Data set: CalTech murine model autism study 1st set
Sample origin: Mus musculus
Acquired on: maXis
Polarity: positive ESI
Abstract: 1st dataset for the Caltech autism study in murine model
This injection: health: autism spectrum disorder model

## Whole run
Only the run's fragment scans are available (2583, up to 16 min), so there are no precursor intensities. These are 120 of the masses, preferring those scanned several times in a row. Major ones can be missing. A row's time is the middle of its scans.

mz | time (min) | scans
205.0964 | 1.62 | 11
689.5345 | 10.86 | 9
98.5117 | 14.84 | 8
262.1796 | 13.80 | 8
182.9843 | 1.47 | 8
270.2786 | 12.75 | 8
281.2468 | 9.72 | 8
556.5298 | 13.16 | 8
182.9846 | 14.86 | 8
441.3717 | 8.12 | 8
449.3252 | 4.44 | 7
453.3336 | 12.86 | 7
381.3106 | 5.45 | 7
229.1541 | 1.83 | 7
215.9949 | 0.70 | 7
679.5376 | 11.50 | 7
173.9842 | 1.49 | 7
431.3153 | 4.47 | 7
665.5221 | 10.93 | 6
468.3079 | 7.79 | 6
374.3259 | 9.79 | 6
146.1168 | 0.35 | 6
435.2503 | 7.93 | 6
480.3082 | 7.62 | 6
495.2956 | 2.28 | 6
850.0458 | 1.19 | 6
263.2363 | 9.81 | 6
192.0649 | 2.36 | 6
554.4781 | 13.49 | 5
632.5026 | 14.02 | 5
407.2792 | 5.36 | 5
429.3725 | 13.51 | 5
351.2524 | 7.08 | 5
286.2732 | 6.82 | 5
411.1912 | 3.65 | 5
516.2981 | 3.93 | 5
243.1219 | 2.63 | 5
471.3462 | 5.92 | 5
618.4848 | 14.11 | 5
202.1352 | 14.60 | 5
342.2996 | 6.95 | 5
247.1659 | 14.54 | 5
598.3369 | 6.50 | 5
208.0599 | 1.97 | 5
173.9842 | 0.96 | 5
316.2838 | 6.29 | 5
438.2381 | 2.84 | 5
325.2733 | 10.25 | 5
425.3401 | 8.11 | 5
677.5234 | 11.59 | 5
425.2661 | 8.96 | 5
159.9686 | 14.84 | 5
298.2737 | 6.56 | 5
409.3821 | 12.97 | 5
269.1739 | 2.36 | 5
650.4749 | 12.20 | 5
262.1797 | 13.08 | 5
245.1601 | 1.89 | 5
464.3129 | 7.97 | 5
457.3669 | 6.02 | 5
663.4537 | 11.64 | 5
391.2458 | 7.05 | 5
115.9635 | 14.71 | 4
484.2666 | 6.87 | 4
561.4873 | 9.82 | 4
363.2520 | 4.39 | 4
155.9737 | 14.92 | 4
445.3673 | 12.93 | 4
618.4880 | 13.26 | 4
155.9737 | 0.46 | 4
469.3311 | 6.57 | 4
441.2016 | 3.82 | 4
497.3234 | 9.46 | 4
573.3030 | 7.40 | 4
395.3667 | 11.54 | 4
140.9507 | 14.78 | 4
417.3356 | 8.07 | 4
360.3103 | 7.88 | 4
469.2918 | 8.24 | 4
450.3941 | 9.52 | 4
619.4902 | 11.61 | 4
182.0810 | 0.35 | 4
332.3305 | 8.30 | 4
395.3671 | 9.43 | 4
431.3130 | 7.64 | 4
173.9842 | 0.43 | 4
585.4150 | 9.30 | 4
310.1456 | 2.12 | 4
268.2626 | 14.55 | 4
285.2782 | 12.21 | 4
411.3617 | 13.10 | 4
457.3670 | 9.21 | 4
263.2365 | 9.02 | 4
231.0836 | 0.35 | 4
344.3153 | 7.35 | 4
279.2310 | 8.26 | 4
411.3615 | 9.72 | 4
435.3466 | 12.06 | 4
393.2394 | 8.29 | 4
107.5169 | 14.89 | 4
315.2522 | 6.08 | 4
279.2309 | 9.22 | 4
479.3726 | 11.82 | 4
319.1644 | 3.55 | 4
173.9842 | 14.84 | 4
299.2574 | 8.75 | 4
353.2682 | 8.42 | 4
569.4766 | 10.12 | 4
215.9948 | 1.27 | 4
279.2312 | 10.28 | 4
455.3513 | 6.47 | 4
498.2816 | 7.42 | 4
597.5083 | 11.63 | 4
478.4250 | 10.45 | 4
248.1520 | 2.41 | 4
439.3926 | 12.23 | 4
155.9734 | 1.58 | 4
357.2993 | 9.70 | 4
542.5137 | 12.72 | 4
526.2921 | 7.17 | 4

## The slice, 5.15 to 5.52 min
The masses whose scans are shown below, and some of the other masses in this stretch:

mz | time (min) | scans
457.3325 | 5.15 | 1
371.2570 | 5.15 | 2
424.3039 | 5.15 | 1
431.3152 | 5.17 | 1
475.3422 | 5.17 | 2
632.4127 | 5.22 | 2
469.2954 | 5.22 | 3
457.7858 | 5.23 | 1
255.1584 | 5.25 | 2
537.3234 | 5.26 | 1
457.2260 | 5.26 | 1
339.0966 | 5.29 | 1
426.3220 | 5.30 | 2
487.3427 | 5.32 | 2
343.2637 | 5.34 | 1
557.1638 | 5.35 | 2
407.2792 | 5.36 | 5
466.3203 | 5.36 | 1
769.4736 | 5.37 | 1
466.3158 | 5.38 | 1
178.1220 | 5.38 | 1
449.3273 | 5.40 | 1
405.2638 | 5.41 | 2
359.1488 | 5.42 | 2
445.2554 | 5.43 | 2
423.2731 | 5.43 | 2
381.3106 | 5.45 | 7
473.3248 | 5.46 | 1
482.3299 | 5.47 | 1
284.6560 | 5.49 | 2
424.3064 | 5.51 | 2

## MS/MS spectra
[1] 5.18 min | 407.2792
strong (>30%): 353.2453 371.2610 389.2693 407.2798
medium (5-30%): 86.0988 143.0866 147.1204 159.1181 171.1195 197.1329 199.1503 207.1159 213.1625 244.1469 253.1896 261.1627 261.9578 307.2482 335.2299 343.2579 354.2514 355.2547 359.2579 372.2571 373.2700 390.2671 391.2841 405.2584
C24H39O5+; most likely C24H38O5 as [M+H]+. No structure assigned.

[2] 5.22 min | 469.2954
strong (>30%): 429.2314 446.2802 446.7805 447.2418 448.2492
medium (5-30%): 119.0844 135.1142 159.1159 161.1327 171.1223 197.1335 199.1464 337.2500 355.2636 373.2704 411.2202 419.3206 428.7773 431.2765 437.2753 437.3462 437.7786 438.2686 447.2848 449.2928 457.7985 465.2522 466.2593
Fragments with one fitting formula: 159.1159 C12H15+.

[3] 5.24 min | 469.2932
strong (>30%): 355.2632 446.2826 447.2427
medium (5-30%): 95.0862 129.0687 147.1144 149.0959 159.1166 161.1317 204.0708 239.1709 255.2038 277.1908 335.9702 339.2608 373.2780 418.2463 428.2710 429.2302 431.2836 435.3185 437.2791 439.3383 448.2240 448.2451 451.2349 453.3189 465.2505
Fragments with one fitting formula: 161.1317 C12H17+, 159.1166 C12H15+, 149.0959 C10H13O+.

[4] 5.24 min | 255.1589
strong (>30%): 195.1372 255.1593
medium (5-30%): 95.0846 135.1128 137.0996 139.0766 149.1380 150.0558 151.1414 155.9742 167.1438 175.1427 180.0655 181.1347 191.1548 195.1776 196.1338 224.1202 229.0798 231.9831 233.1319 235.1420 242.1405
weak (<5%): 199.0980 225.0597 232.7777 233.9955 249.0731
C14H23O4+; most likely C14H22O4 as [M+H]+. No structure assigned. This scan alone may not settle the call.
Peak assignments:
- 255.1593 C14H23O4+ (precursor)
- 195.1372 C12H19O2+
- 95.0846 C7H11+

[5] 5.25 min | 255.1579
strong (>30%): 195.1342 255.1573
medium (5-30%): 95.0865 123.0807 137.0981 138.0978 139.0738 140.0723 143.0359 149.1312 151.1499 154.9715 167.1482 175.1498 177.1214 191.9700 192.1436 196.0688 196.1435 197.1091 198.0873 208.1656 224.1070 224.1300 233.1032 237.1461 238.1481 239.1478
The ion is C14H23O4+. This scan alone may not settle the call. Much of the strong signal is not assigned to this ion.

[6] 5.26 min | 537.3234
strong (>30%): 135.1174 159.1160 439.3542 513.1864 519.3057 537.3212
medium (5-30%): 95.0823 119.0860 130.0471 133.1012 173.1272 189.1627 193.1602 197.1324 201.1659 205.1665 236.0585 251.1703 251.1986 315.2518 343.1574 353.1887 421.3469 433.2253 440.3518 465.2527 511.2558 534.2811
Ion formula probably C30H49O6S+.

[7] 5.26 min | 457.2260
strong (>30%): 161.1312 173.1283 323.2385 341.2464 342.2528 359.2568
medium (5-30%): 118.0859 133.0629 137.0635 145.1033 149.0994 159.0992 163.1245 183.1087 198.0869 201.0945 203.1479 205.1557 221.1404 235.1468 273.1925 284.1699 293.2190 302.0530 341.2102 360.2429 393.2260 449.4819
Fragments with one fitting formula: 173.1283 C8H17N2O2+, 161.1312 C12H17+, 118.0859 C5H12NO2+.

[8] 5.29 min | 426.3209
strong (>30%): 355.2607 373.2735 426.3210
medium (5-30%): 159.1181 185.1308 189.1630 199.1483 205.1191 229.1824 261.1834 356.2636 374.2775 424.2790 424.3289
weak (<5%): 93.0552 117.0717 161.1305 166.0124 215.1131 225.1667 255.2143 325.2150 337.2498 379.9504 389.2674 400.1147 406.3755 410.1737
The ion is C24H44NO5+. This scan alone may not settle the call.

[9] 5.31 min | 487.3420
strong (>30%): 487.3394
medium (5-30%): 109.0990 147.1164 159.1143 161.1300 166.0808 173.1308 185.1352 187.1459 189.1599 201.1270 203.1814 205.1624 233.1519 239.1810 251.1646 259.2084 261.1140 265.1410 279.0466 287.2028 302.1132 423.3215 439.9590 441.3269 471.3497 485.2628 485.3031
Ion formula probably C30H47O5+. This scan alone may not settle the call.

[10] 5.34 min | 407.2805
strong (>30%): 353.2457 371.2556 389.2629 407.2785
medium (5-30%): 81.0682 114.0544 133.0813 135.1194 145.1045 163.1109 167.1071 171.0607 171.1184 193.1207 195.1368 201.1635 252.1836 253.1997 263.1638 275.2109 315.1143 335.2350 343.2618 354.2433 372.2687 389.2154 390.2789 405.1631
Fragments with one fitting formula: 163.1109 C11H15O+, 114.0544 C5H8NO2+.

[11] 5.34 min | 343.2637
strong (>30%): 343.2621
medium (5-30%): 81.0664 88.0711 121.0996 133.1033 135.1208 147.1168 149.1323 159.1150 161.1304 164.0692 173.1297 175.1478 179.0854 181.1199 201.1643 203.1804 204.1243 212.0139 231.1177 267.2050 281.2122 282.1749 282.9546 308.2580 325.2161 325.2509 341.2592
Ion formula probably C23H35O2+. This scan alone may not settle the call.

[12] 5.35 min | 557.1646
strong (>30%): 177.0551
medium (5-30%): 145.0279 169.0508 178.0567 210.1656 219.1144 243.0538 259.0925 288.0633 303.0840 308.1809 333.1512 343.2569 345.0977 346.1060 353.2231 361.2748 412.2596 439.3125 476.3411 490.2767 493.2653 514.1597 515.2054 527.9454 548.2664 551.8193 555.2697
Ion formula probably C28H29O12+.

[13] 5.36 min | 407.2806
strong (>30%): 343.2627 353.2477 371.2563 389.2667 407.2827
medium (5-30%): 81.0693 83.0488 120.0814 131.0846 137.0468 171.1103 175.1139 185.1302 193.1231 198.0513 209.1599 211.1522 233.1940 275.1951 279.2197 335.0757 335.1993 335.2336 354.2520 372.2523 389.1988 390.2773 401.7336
Neutral losses: 3 H2O to 353.2477. Fragments with one fitting formula: 131.0846 C10H11+, 83.0488 C5H7O+, 81.0693 C6H9+.

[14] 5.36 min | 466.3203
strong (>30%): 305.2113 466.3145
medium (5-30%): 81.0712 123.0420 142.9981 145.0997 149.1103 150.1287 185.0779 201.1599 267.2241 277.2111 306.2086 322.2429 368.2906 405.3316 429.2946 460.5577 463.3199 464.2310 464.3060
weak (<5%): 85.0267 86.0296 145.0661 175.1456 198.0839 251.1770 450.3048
No confident match or formula.

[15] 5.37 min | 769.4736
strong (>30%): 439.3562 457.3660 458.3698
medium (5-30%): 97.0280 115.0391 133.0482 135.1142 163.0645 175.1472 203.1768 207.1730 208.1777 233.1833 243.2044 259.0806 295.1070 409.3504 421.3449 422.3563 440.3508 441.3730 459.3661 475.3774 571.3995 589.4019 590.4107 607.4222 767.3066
Ion formula probably C41H69O13+.
Peak assignments:
- 475.3774 C30H51O4+
- 459.3661 C26H51O6+
- 457.3660 C30H49O3+
- 439.3562 C30H47O2+
- 421.3449 C30H45O+
- 259.0806 C11H15O7+
- 207.1730 C14H23O+
- 175.1472 C13H19+
- 133.0482 C5H9O4+
- 115.0391 C5H7O3+
- 97.0280 C5H5O2+

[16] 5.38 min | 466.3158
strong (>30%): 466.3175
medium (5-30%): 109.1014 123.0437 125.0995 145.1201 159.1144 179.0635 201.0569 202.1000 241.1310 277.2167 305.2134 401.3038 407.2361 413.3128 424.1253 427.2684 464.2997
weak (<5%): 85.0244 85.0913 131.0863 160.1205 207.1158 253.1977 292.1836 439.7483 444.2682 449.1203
Fragments with one fitting formula: 123.0437 C7H7O2+.

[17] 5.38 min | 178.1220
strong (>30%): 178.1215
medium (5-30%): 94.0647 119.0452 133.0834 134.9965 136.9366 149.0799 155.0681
[M+H]+ of C11H15NO; best candidate, uncertain: 4-(Diethylamino)benzaldehyde, CCN(CC)c1ccc(C=O)cc1.

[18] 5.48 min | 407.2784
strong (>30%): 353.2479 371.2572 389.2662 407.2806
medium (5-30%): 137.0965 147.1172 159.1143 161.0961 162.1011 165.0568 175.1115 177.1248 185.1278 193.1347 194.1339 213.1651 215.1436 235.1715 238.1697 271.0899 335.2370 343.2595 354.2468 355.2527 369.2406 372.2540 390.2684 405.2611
Neutral losses: H2O to 389.2662, 2 H2O to 371.2572.

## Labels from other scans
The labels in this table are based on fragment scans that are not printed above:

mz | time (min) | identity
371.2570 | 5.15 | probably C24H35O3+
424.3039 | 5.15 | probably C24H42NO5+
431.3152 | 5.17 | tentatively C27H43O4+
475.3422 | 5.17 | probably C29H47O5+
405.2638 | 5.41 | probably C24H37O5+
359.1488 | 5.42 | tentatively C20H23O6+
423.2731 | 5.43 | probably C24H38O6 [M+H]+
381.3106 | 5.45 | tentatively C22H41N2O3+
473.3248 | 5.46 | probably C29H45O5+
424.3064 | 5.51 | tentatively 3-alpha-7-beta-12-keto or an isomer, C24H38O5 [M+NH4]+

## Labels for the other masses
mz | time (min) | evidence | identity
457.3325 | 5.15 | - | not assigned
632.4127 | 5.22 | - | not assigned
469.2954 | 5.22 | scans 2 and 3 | not assigned
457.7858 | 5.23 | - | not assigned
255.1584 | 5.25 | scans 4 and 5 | probably C14H22O4 [M+H]+
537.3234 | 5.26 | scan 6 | tentatively C30H49O6S+
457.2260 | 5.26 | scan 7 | not assigned
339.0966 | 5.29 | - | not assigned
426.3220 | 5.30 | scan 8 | probably C24H44NO5+
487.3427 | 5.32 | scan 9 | tentatively C30H47O5+
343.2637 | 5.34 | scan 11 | tentatively C23H35O2+
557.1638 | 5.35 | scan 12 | tentatively C28H29O12+
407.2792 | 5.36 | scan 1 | probably C24H38O5 [M+H]+
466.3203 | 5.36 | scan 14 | not assigned
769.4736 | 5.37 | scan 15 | tentatively C41H69O13+
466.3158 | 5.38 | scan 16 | not assigned
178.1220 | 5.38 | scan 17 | tentatively 4-(Diethylamino)benzaldehyde, C11H15NO [M+H]+
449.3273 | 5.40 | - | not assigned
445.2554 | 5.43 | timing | probably [M+Na]+ of the molecule that gives 423.2731 (C24H38O6)
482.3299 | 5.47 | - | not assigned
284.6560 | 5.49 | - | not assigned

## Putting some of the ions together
- At 5.43 min, 2 masses probably come from one molecule, C24H38O6: 423.2731 [M+H]+ and 445.2554 [M+Na]+.